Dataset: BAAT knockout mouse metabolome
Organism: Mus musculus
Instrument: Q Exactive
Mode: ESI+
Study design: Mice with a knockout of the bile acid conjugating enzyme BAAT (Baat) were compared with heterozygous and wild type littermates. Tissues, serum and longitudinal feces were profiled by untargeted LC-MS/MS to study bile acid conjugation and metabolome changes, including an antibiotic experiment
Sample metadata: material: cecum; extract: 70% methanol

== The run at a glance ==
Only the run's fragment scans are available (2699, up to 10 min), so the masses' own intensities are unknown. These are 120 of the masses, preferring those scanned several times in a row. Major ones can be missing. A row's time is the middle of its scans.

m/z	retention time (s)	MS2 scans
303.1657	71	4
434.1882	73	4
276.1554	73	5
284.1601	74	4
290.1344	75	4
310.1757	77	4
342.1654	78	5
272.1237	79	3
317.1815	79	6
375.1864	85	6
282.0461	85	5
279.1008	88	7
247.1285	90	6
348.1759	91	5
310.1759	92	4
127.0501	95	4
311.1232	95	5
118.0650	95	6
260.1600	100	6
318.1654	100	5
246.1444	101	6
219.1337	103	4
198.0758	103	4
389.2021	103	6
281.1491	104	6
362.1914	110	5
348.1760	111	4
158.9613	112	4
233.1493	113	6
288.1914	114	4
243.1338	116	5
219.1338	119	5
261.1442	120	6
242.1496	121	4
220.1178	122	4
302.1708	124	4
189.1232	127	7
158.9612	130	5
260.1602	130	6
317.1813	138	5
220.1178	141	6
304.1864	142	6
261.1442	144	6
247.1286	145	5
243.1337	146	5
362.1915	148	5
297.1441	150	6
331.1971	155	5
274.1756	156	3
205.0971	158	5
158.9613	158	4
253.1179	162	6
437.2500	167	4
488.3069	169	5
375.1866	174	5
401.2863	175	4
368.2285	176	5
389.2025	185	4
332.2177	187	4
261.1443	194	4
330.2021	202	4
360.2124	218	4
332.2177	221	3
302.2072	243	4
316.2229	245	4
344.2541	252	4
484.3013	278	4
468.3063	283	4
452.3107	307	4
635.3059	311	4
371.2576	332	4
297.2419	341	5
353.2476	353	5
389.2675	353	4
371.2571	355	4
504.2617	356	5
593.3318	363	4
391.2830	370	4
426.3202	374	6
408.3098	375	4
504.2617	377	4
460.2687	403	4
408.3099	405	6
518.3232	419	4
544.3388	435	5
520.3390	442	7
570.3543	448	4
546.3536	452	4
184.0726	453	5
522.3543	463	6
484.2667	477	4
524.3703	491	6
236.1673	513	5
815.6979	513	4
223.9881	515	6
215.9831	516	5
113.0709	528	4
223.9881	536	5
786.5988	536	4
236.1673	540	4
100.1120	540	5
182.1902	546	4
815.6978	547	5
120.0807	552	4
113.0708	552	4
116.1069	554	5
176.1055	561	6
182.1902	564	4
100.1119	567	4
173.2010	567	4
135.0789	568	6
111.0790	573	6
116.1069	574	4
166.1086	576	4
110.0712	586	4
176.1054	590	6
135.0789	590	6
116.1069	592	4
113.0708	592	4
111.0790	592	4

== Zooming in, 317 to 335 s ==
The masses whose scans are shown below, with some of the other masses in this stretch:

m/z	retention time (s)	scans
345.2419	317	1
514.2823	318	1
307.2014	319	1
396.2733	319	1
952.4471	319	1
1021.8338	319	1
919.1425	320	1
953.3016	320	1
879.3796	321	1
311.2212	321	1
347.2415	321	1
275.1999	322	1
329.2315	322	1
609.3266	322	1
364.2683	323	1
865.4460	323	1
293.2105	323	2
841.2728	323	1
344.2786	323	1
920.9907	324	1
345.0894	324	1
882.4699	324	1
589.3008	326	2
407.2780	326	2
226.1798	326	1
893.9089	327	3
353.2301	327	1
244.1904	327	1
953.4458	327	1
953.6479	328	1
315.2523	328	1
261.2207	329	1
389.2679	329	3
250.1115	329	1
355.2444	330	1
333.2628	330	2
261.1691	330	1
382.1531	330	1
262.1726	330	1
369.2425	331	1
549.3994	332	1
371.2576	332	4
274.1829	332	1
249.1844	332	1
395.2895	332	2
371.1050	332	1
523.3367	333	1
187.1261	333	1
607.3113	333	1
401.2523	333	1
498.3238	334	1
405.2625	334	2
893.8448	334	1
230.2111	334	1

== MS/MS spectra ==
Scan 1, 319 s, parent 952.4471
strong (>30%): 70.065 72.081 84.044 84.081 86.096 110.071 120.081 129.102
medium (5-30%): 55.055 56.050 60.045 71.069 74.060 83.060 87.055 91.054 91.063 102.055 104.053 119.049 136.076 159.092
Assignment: Low-mass fragments fit 159.092 C10H11N2+, 136.076 C8H10NO+, 129.102 C6H13N2O+, 120.081 C8H10N+, 110.071 C5H8N3+, 102.055 C4H8NO2+, 91.054 C7H7+, 87.055 C3H7N2O+, 86.096 C5H12N+, 84.081 C5H10N+, 84.044 C4H6NO+, 83.060 C4H7N2+, 74.060 C3H8NO+, 72.081 C4H10N+, 70.065 C4H8N+, 60.045 C2H6NO+, 56.050 C3H6N+, 55.055 C4H7+. Possible markers: 136.076 (tyrosine immonium), 120.081 (phenylalanine immonium), 110.071 (histidine immonium). Formula: undetermined. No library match.

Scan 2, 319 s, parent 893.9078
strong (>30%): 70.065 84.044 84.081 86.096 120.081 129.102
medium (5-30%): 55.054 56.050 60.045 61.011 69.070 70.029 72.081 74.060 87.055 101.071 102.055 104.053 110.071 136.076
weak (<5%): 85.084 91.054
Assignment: Low-mass fragments fit 136.076 C8H10NO+, 129.102 C6H13N2O+, 120.081 C8H10N+, 110.071 C5H8N3+, 102.055 C4H8NO2+, 101.071 C4H9N2O+, 87.055 C3H7N2O+, 86.096 C5H12N+, 84.081 C5H10N+, 84.044 C4H6NO+, 74.060 C3H8NO+, 72.081 C4H10N+, 70.065 C4H8N+, 70.029 C3H4NO+, 69.070 C5H9+, 60.045 C2H6NO+, 56.050 C3H6N+, 55.054 C4H7+. Possible markers: 120.081 (phenylalanine immonium), 86.096 (leucine or isoleucine immonium), 84.081 (lysine or pipecolate immonium). Formula: undetermined. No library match.

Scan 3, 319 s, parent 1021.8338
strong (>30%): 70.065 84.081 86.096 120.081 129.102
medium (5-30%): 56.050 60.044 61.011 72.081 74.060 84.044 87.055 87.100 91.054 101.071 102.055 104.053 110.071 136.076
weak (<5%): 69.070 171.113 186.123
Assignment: Low-mass fragments fit 136.076 C8H10NO+, 129.102 C6H13N2O+, 120.081 C8H10N+, 110.071 C5H8N3+, 102.055 C4H8NO2+, 101.071 C4H9N2O+, 91.054 C7H7+, 87.055 C3H7N2O+, 86.096 C5H12N+, 84.081 C5H10N+, 84.044 C4H6NO+, 74.060 C3H8NO+, 72.081 C4H10N+, 70.065 C4H8N+, 60.044 C2H6NO+, 56.050 C3H6N+. Possible markers: 120.081 (phenylalanine immonium), 110.071 (histidine immonium), 86.096 (leucine or isoleucine immonium). Formula: undetermined. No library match.

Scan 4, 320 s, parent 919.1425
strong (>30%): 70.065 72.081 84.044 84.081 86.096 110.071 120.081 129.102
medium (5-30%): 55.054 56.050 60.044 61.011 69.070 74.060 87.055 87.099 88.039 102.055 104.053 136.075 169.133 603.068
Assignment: Low-mass fragments fit 169.133 C9H17N2O+, 136.075 C8H10NO+, 129.102 C6H13N2O+, 120.081 C8H10N+, 110.071 C5H8N3+, 102.055 C4H8NO2+, 88.039 C3H6NO2+, 87.055 C3H7N2O+, 86.096 C5H12N+, 84.081 C5H10N+, 84.044 C4H6NO+, 74.060 C3H8NO+, 72.081 C4H10N+, 70.065 C4H8N+, 69.070 C5H9+, 60.044 C2H6NO+, 56.050 C3H6N+, 55.054 C4H7+. Possible markers: 136.075 (tyrosine immonium), 120.081 (phenylalanine immonium), 110.071 (histidine immonium). Formula: undetermined. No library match.

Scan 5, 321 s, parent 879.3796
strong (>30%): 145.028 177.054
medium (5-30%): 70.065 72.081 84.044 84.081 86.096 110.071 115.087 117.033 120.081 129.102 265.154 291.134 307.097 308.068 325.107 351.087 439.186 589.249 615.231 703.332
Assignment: C48H55N4O12+; most likely C48H54N4O12 as [M+H]+. No structure assigned.
Candidates for C48H54N4O12 [M+H]+, with the chance of each:
  0.11 COc1cc(C=CC(=O)NCCCCN(C(=O)C=Cc2ccc(O)c(OC)c2)N(CCCCNC(=O)C=Cc2ccc(O)c(OC)c2)C(=O)C=Cc2ccc(O)c(OC)c2)ccc1O (in silico)
  0.89 none of these
Peak assignments:
  70.065: C4H8N+
  72.081: C4H10N+
  84.044: C4H6NO+
  84.081: C5H10N+
  86.096: C5H12N+
  110.071: C5H8N3+
  115.087: C5H11N2O+
  117.033: C8H5O+
  120.081: C8H10N+
  129.102: C6H13N2O+
  145.028: C9H5O2+
  177.054: C10H9O3+
  265.154: C14H21N2O3+
  291.134: C15H19N2O4+
  439.186: C24H27N2O6+
  589.249: C28H37N4O10+
  703.332: C38H47N4O9+ (C10H8O3 lost)

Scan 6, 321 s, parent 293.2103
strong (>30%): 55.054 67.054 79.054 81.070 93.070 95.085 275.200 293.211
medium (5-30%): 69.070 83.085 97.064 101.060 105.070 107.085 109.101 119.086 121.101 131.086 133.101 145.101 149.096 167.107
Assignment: The ion is C18H29O3+.
Peak assignments:
  55.054: C4H7+
  67.054: C5H7+
  69.070: C5H9+
  79.054: C6H7+
  81.070: C6H9+
  83.085: C6H11+
  93.070: C7H9+
  95.085: C7H11+ (C11H18O3 lost)
  97.064: C6H9O+ (C12H20O2 lost)
  101.060: C5H9O2+ (C13H20O lost)
  105.070: C8H9+ (C10H20O3 lost)
  107.085: C8H11+ (C10H18O3 lost)
  109.101: C8H13+ (C10H16O3 lost)
  119.086: C9H11+ (C9H18O3 lost)
  121.101: C9H13+ (C9H16O3 lost)
  131.086: C10H11+ (C8H18O3 lost)
  133.101: C10H13+ (C8H16O3 lost)
  145.101: C11H13+ (C7H16O3 lost)
  149.096: C10H13O+ (C8H16O2 lost)
  167.107: C10H15O2+ (C8H14O lost)
  275.200: C18H27O2+ (H2O lost)
  293.211: C18H29O3+ precursor

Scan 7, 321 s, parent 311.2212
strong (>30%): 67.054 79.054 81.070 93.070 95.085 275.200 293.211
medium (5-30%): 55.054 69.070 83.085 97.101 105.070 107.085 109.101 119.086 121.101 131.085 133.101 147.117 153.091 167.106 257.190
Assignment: The ion is C18H31O4+.
Peak assignments:
  55.054: C4H7+
  67.054: C5H7+
  69.070: C5H9+
  79.054: C6H7+
  81.070: C6H9+
  83.085: C6H11+
  93.070: C7H9+
  95.085: C7H11+
  97.101: C7H13+
  105.070: C8H9+
  107.085: C8H11+
  109.101: C8H13+
  119.086: C9H11+ (C9H20O4 lost)
  121.101: C9H13+ (C9H18O4 lost)
  131.085: C10H11+
  133.101: C10H13+ (C8H18O4 lost)
  147.117: C11H15+ (C7H16O4 lost)
  153.091: C9H13O2+ (C9H18O2 lost)
  167.106: C10H15O2+ (C8H16O2 lost)
  257.190: C18H25O+ (3 H2O lost)
  275.200: C18H27O2+ (2 H2O lost)
  293.211: C18H29O3+ (H2O lost)

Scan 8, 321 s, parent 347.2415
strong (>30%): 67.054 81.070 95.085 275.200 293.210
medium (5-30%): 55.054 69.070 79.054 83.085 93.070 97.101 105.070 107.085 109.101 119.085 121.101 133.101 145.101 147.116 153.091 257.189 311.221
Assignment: C18H35O6+; most likely C18H34O6 as [M+H]+. No structure assigned.
Peak assignments:
  55.054: C4H7+
  67.054: C5H7+
  69.070: C5H9+
  79.054: C6H7+
  81.070: C6H9+
  83.085: C6H11+
  93.070: C7H9+
  95.085: C7H11+
  97.101: C7H13+
  105.070: C8H9+
  107.085: C8H11+
  109.101: C8H13+
  119.085: C9H11+
  121.101: C9H13+
  133.101: C10H13+
  145.101: C11H13+
  147.116: C11H15+
  153.091: C9H13O2+
  257.189: C18H25O+
  275.200: C18H27O2+
  293.210: C18H29O3+ (3 H2O lost)
  311.221: C18H31O4+ (2 H2O lost)

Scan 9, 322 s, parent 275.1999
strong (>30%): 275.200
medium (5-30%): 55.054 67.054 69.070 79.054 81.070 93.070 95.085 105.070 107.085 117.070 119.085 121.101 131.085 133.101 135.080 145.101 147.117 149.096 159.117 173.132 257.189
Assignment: The ion is C18H27O2+. Class: Fatty Acyls. Possibly formed in the source.
Peak assignments:
  55.054: C4H7+
  67.054: C5H7+
  69.070: C5H9+
  79.054: C6H7+ (C12H20O2 lost)
  81.070: C6H9+ (C12H18O2 lost)
  93.070: C7H9+ (C11H18O2 lost)
  95.085: C7H11+ (C11H16O2 lost)
  105.070: C8H9+ (C10H18O2 lost)
  107.085: C8H11+ (C10H16O2 lost)
  117.070: C9H9+ (C9H18O2 lost)
  119.085: C9H11+ (C9H16O2 lost)
  121.101: C9H13+ (C9H14O2 lost)
  131.085: C10H11+ (C8H16O2 lost)
  133.101: C10H13+ (C8H14O2 lost)
  135.080: C9H11O+ (C9H16O lost)
  145.101: C11H13+ (C7H14O2 lost)
  147.117: C11H15+ (C7H12O2 lost)
  149.096: C10H13O+ (C8H14O lost)
  159.117: C12H15+ (C6H12O2 lost)
  173.132: C13H17+ (C5H10O2 lost)
  257.189: C18H25O+ (H2O lost)
  275.200: C18H27O2+ precursor

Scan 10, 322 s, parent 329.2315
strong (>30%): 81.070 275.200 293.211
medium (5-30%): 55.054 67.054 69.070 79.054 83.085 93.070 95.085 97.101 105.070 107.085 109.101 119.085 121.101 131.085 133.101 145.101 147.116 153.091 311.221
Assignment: Comes out with scan 8, and together they fit one molecule, C18H34O6, as [M+H]+ there and [M+H-H2O]+ here. That would make the ion C18H33O5+.
Peak assignments:
  55.054: C4H7+
  67.054: C5H7+
  69.070: C5H9+
  79.054: C6H7+
  81.070: C6H9+
  83.085: C6H11+
  93.070: C7H9+
  95.085: C7H11+
  97.101: C7H13+
  105.070: C8H9+
  107.085: C8H11+
  109.101: C8H13+
  119.085: C9H11+
  121.101: C9H13+
  131.085: C10H11+
  133.101: C10H13+
  145.101: C11H13+
  147.116: C11H15+
  153.091: C9H13O2+ (C9H20O3 lost)
  275.200: C18H27O2+ (3 H2O lost)
  293.211: C18H29O3+ (2 H2O lost)
  311.221: C18H31O4+ (H2O lost)

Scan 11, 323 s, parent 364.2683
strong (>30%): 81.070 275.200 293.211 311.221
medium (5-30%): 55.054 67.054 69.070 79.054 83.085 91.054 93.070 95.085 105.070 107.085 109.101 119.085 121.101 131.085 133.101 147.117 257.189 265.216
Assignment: Appears at about the same time as scan 8, and the two masses fit one molecule, C18H34O6, as [M+H]+ there and [M+NH4]+ here. So this ion is probably C18H38NO6+.
Candidates for C18H34O6 [M+NH4]+, with the chance of each:
  0.46 Phloionic acid, O=C(O)CCCCCCCC(O)C(O)CCCCCCCC(=O)O
  0.54 none of these
Peak assignments:
  55.054: C4H7+
  67.054: C5H7+
  69.070: C5H9+
  79.054: C6H7+
  81.070: C6H9+
  83.085: C6H11+
  91.054: C7H7+
  93.070: C7H9+
  95.085: C7H11+
  105.070: C8H9+
  107.085: C8H11+
  109.101: C8H13+
  119.085: C9H11+
  121.101: C9H13+
  131.085: C10H11+
  133.101: C10H13+
  147.117: C11H15+
  265.216: C17H29O2+
  275.200: C18H27O2+
  293.211: C18H29O3+
  311.221: C18H31O4+ (2 H2O + NH3 lost)

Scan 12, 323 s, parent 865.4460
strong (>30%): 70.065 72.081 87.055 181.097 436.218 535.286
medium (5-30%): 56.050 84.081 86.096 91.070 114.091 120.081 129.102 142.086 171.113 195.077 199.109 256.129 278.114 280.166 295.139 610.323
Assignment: Low-mass fragments fit 171.113 C8H15N2O2+, 142.086 C7H12NO2+, 129.102 C6H13N2O+, 120.081 C8H10N+, 114.091 C6H12NO+, 87.055 C3H7N2O+, 86.096 C5H12N+, 84.081 C5H10N+, 72.081 C4H10N+, 70.065 C4H8N+, 56.050 C3H6N+. Possible markers: 120.081 (phenylalanine immonium), 86.096 (leucine or isoleucine immonium), 84.081 (lysine or pipecolate immonium). Formula: undetermined. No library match.

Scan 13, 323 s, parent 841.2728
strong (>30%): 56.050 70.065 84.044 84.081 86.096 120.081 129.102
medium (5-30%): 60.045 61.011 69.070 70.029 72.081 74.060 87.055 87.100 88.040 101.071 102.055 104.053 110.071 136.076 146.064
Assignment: Low-mass fragments fit 136.076 C8H10NO+, 129.102 C6H13N2O+, 120.081 C8H10N+, 110.071 C5H8N3+, 102.055 C4H8NO2+, 101.071 C4H9N2O+, 88.040 C3H6NO2+, 87.055 C3H7N2O+, 86.096 C5H12N+, 84.081 C5H10N+, 84.044 C4H6NO+, 74.060 C3H8NO+, 72.081 C4H10N+, 70.065 C4H8N+, 70.029 C3H4NO+, 69.070 C5H9+, 60.045 C2H6NO+, 56.050 C3H6N+. Possible markers: 120.081 (phenylalanine immonium), 86.096 (leucine or isoleucine immonium), 84.081 (lysine or pipecolate immonium). Formula: undetermined. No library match.

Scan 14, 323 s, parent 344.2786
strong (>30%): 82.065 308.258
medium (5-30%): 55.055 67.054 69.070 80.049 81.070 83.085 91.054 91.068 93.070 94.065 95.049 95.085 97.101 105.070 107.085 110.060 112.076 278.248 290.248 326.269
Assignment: The ion is C19H38NO4+.
Peak assignments:
  55.055: C4H7+
  67.054: C5H7+
  69.070: C5H9+
  80.049: C5H6N+
  81.070: C6H9+
  82.065: C5H8N+
  83.085: C6H11+
  91.054: C7H7+
  93.070: C7H9+
  94.065: C6H8N+
  95.049: C6H7O+
  95.085: C7H11+
  97.101: C7H13+
  105.070: C8H9+
  107.085: C8H11+
  110.060: C6H8NO+
  112.076: C6H10NO+
  278.248: C18H32NO+
  290.248: C19H32NO+ (3 H2O lost)
  308.258: C19H34NO2+ (2 H2O lost)
  326.269: C19H36NO3+ (H2O lost)

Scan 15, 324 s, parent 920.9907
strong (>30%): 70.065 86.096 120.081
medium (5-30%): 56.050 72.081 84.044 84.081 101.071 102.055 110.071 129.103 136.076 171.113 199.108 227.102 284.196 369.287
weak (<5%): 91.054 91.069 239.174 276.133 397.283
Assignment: Low-mass fragments fit 171.113 C8H15N2O2+, 136.076 C8H10NO+, 129.103 C6H13N2O+, 120.081 C8H10N+, 110.071 C5H8N3+, 102.055 C4H8NO2+, 101.071 C4H9N2O+, 86.096 C5H12N+, 84.081 C5H10N+, 84.044 C4H6NO+, 72.081 C4H10N+, 70.065 C4H8N+, 56.050 C3H6N+. Possible markers: 120.081 (phenylalanine immonium), 86.096 (leucine or isoleucine immonium), 84.081 (lysine or pipecolate immonium). Formula: undetermined. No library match.

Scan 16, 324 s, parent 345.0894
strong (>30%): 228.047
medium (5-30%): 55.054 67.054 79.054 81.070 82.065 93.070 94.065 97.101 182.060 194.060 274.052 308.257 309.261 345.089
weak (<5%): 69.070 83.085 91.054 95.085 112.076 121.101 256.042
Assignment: C17H17N2O4S+; most likely C17H16N2O4S as [M+H]+. No structure assigned.
Peak assignments:
  55.054: C4H7+
  67.054: C5H7+
  69.070: C5H9+
  79.054: C6H7+
  81.070: C6H9+
  82.065: C5H8N+
  83.085: C6H11+
  93.070: C7H9+
  94.065: C6H8N+
  95.085: C7H11+
  182.060: C12H8NO+ (C5H9NO3S lost)
  194.060: C13H8NO+ (C4H9NO3S lost)
  228.047: C13H10NOS+ (C4H7NO3 lost)
  274.052: C14H12NO3S+ (C3H5NO lost)
  345.089: C17H17N2O4S+ precursor

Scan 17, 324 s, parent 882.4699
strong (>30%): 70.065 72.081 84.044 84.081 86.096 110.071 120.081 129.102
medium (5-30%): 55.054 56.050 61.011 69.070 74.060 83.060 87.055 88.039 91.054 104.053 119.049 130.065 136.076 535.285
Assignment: Low-mass fragments fit 136.076 C8H10NO+, 130.065 C9H8N+, 129.102 C6H13N2O+, 120.081 C8H10N+, 110.071 C5H8N3+, 91.054 C7H7+, 88.039 C3H6NO2+, 87.055 C3H7N2O+, 86.096 C5H12N+, 84.081 C5H10N+, 84.044 C4H6NO+, 83.060 C4H7N2+, 74.060 C3H8NO+, 72.081 C4H10N+, 70.065 C4H8N+, 69.070 C5H9+, 56.050 C3H6N+, 55.054 C4H7+. Possible markers: 136.076 (tyrosine immonium), 120.081 (phenylalanine immonium), 110.071 (histidine immonium). Formula: undetermined. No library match.

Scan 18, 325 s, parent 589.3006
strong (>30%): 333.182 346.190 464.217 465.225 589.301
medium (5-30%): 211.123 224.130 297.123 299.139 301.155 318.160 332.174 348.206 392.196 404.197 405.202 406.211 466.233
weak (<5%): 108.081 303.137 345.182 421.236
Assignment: C33H41N4O6+; most likely C33H40N4O6 as [M+H]+. No structure assigned.
Candidates for C33H40N4O6 [M+H]+, with the chance of each:
  0.10 CC=C1C(=CC2=NC(=Cc3[nH]c(CC4NC(=O)C(CC)=C4C)c(C)c3CCC(=O)O)C(CCC(=O)O)=C2C)NC(=O)C1C (in silico)
  0.90 none of these
Peak assignments:
  211.123: C14H15N2+
  297.123: C17H17N2O3+
  299.139: C17H19N2O3+
  301.155: C17H21N2O3+
  303.137: C21H19O2+
  318.160: C20H20N3O+
  332.174: C21H22N3O+
  333.182: C21H23N3O+•
  346.190: C22H24N3O+
  348.206: C22H26N3O+
  392.196: C23H26N3O3+ (C10H15NO3 lost)
  404.197: C24H26N3O3+ (C9H15NO3 lost)
  405.202: C21H29N2O6+ (C12H12N2 lost)
  406.211: C24H28N3O3+ (C9H13NO3 lost)
  421.236: C27H33O4+ (C6H8N4O2 lost)
  464.217: C26H30N3O5+ (C7H11NO lost)
  466.233: C26H32N3O5+ (C7H9NO lost)
  589.301: C33H41N4O6+ precursor

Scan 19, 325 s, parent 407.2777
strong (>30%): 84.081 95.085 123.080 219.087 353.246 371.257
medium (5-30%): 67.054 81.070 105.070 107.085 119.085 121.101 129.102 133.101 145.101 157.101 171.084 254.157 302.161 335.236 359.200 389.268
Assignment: Losses from the precursor: H2O to 389.268, 2 H2O to 371.257, 3 H2O to 353.246. Low-mass fragments fit 157.101 C12H13+, 145.101 C11H13+, 133.101 C10H13+, 129.102 C6H13N2O+, 123.080 C8H11O+, 121.101 C9H13+, 119.085 C9H11+, 107.085 C8H11+, 105.070 C8H9+, 95.085 C7H11+, 84.081 C5H10N+, 81.070 C6H9+, 67.054 C5H7+. Possible markers: 84.081 (lysine or pipecolate immonium). Formula: undetermined. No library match.

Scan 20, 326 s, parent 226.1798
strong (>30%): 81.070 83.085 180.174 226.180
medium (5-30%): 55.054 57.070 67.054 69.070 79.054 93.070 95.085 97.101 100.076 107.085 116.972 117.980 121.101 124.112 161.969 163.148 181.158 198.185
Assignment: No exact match. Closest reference: FA 13:1;O2 ([M+H-H2O]+ 227.1642), shifted by -0.9840 (+HN -O). That gives C13H24NO2+. Most simply O replaced by NH (such as acid to amide), position undetermined. The link is tentative.
Peak assignments:
  55.054: C4H7+ (C9H17NO2 lost)
  57.070: C4H9+ (C9H15NO2 lost)
  67.054: C5H7+ (C8H17NO2 lost)
  69.070: C5H9+ (C8H15NO2 lost)
  79.054: C6H7+ (C7H17NO2 lost)
  81.070: C6H9+ (C7H15NO2 lost)
  83.085: C6H11+ (C7H13NO2 lost)
  93.070: C7H9+ (C6H15NO2 lost)
  95.085: C7H11+ (C6H13NO2 lost)
  97.101: C7H13+ (C6H11NO2 lost)
  100.076: C5H10NO+ (C8H14O lost)
  107.085: C8H11+ (C5H13NO2 lost)
  121.101: C9H13+ (C4H11NO2 lost)
  124.112: C8H14N+ (C5H10O2 lost)
  163.148: C12H19+ (CH5NO2 lost)
  180.174: C12H22N+ (CH2O2 lost)
  181.158: C12H21O+ (CH3NO lost)
  226.180: C13H24NO2+ precursor

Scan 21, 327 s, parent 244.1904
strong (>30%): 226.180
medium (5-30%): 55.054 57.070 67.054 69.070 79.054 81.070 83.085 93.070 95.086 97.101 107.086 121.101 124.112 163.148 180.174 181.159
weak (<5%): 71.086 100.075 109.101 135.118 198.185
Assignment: C13H26NO3+; most likely C13H25NO3 as [M+H]+. No structure assigned.
Candidates for C13H25NO3 [M+H]+, with the chance of each:
  0.21 13-amino-13-oxotridecanoic acid, NC(=O)CCCCCCCCCCCC(=O)O (in silico)
  0.79 none of these
Peak assignments:
  55.054: C4H7+ (C9H19NO3 lost)
  57.070: C4H9+ (C9H17NO3 lost)
  67.054: C5H7+ (C8H19NO3 lost)
  69.070: C5H9+ (C8H17NO3 lost)
  79.054: C6H7+
  81.070: C6H9+ (C7H17NO3 lost)
  83.085: C6H11+ (C7H15NO3 lost)
  93.070: C7H9+
  95.086: C7H11+ (C6H15NO3 lost)
  97.101: C7H13+ (C6H13NO3 lost)
  100.075: C5H10NO+ (C8H16O2 lost)
  107.086: C8H11+
  121.101: C9H13+
  124.112: C8H14N+ (C5H12O3 lost)
  163.148: C12H19+
  180.174: C12H22N+ (CH2O2 + H2O lost)
  181.159: C12H21O+ (CH5NO2 lost)
  198.185: C12H24NO+ (CH2O2 lost)
  226.180: C13H24NO2+ (H2O lost)

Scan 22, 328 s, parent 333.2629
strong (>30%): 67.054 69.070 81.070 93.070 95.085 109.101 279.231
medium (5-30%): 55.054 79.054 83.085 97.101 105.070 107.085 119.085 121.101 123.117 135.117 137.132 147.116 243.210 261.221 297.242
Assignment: C18H37O5+; most likely C18H36O5 as [M+H]+. No structure assigned. Class: Fatty Acyls.
Candidates for C18H36O5 [M+H]+, with the chance of each:
  0.05 CCCCCC(O)C(O)CC(O)CCCCCCCCC(=O)O (in silico)
  0.04 9,10,13-trihydroxystearic acid, CCCCCC(O)CCC(O)C(O)CCCCCCCC(=O)O
  0.03 9,12,13-trihydroxyoctadecanoic acid, CCCCCC(O)C(O)CCC(O)CCCCCCCC(=O)O (in silico)
  0.88 none of these
Peak assignments:
  55.054: C4H7+
  67.054: C5H7+
  69.070: C5H9+
  79.054: C6H7+
  81.070: C6H9+
  83.085: C6H11+
  93.070: C7H9+
  95.085: C7H11+
  97.101: C7H13+
  105.070: C8H9+
  107.085: C8H11+
  109.101: C8H13+
  119.085: C9H11+
  121.101: C9H13+
  123.117: C9H15+
  135.117: C10H15+
  137.132: C10H17+
  147.116: C11H15+
  243.210: C18H27+
  261.221: C18H29O+
  279.231: C18H31O2+ (3 H2O lost)
  297.242: C18H33O3+ (2 H2O lost)

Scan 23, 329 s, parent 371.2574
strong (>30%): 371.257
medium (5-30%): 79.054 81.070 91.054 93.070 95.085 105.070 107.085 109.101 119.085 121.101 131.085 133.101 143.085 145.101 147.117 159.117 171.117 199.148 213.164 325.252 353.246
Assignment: The ion is C24H35O3+.
Peak assignments:
  79.054: C6H7+
  81.070: C6H9+
  91.054: C7H7+
  93.070: C7H9+
  95.085: C7H11+
  105.070: C8H9+
  107.085: C8H11+
  109.101: C8H13+
  119.085: C9H11+
  121.101: C9H13+
  131.085: C10H11+
  133.101: C10H13+
  143.085: C11H11+
  145.101: C11H13+
  147.117: C11H15+
  159.117: C12H15+
  171.117: C13H15+
  199.148: C15H19+ (C9H16O3 lost)
  213.164: C16H21+ (C8H14O3 lost)
  325.252: C23H33O+ (CH2O2 lost)
  353.246: C24H33O2+ (H2O lost)
  371.257: C24H35O3+ precursor

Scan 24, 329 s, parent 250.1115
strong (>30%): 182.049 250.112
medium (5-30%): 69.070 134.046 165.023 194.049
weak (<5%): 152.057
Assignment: The ion is C11H16N5S+. Class: Imidazopyrimidines.
Peak assignments:
  69.070: C5H9+ (C6H7N5S lost)
  134.046: C5H4N5+ (C6H12S lost)
  165.023: C6H5N4S+ (C5H11N lost)
  182.049: C6H8N5S+ (C5H8 lost)
  194.049: C7H8N5S+ (C4H8 lost)
  250.112: C11H16N5S+ precursor

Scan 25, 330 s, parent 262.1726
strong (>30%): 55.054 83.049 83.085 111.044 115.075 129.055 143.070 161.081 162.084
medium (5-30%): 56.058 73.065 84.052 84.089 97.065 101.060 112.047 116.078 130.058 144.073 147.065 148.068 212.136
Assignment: C13H25O5+; most likely C13H24O5 as [M+H]+. No structure assigned. What was isolated is the M+1 isotope of that ion.

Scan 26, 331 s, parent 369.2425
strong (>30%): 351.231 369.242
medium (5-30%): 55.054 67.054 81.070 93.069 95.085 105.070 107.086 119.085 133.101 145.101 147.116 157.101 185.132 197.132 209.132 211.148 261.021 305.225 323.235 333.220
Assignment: Losses from the precursor: H2O to 351.231. Low-mass fragments fit 157.101 C12H13+, 147.116 C11H15+, 145.101 C11H13+, 133.101 C10H13+, 119.085 C9H11+, 107.086 C8H11+, 105.070 C8H9+, 95.085 C7H11+, 93.069 C7H9+, 81.070 C6H9+, 67.054 C5H7+, 55.054 C4H7+. Formula: undetermined. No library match.

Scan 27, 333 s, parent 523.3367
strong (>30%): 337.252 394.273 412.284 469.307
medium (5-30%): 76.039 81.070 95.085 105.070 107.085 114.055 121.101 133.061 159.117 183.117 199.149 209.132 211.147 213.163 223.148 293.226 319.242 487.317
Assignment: Likely CC(CCC(=O)NCC(=O)NCC(=O)O)C1CCC2C3C(O)CC4CC(O)CCC4(C)C3CC(O)C12C or a close isomer (C28H46N2O7, [M+H]+). Class: Steroids and steroid derivatives.
Candidates for C28H46N2O7 [M+H]+, with the chance of each:
  0.43 CC(CCC(=O)NCC(=O)NCC(=O)O)C1CCC2C3C(O)CC4CC(O)CCC4(C)C3CC(O)C12C
  0.57 none of these
Peak assignments:
  76.039: C2H6NO2+
  81.070: C6H9+
  95.085: C7H11+
  105.070: C8H9+
  107.085: C8H11+
  114.055: C5H8NO2+
  121.101: C9H13+
  133.061: C4H9N2O3+
  159.117: C12H15+
  183.117: C14H15+
  199.149: C15H19+
  209.132: C16H17+
  211.147: C16H19+
  213.163: C16H21+
  223.148: C17H19+
  394.273: C26H36NO2+
  412.284: C26H38NO3+
  469.307: C28H41N2O4+ (3 H2O lost)
  487.317: C28H43N2O5+ (2 H2O lost)

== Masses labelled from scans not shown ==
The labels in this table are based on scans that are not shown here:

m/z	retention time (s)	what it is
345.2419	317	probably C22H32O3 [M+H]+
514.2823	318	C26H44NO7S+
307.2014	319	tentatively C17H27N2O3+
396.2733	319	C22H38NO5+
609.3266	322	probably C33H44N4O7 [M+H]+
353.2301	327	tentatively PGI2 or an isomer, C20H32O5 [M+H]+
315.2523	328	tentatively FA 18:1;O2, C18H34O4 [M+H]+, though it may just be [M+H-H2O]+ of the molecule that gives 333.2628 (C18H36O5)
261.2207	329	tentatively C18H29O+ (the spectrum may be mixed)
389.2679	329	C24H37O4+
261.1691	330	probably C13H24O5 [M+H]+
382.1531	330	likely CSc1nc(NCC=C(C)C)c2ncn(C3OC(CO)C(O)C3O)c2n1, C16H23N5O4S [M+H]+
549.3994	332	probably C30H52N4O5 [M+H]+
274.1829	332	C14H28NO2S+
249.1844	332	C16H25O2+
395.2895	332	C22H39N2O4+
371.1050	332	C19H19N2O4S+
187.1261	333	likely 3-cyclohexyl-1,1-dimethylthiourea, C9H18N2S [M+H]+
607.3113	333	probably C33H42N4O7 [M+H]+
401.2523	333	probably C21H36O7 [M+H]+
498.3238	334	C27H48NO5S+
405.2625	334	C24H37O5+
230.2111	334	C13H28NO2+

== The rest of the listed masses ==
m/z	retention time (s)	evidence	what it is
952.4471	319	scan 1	unassigned
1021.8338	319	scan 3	unassigned
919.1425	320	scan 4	unassigned
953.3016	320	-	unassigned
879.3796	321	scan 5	probably C48H54N4O12 [M+H]+
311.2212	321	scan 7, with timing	probably [M+H-2H2O]+ of the molecule that gives 347.2415 (C18H34O6)
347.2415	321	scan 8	probably C18H34O6 [M+H]+
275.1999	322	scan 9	C18H27O2+
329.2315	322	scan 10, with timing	probably [M+H-H2O]+ of the molecule that gives 347.2415 (C18H34O6)
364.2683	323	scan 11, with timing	probably [M+NH4]+ of the molecule that gives 347.2415 (C18H34O6)
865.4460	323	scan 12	unassigned
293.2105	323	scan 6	C18H29O3+
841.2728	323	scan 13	unassigned
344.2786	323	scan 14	C19H38NO4+
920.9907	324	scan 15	unassigned
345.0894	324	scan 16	probably C17H16N2O4S [M+H]+
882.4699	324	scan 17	unassigned
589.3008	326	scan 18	probably C33H40N4O6 [M+H]+
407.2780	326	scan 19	unassigned
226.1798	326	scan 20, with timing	probably [M+H-H2O]+ of the molecule that gives 244.1904 (C13H25NO3)
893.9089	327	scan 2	unassigned
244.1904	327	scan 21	probably C13H25NO3 [M+H]+
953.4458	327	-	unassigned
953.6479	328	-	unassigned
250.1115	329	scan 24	C11H16N5S+
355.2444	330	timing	probably [M+Na]+ of the molecule that gives 333.2628 (C18H36O5)
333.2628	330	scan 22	probably C18H36O5 [M+H]+
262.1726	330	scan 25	perhaps an isotope peak of C13H25O5+
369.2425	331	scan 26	unassigned
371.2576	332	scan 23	C24H35O3+
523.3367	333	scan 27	likely CC(CCC(=O)NCC(=O)NCC(=O)O)C1CCC2C3C(O)CC4CC(O)CCC4(C)C3CC(O)C12C or an isomer, C28H46N2O7 [M+H]+
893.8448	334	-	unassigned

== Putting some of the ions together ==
- At 321 s, 4 masses probably come from one molecule, C18H34O6: 347.2415 [M+H]+, 364.2683 [M+NH4]+, 329.2315 [M+H-H2O]+ and 311.2212 [M+H-2H2O]+.
- At 327 s, 2 masses probably come from one molecule, C13H25NO3: 244.1904 [M+H]+ and 226.1798 [M+H-H2O]+.
- At 330 s, 2 masses probably come from one molecule, C18H36O5: 333.2628 [M+H]+ and 355.2444 [M+Na]+.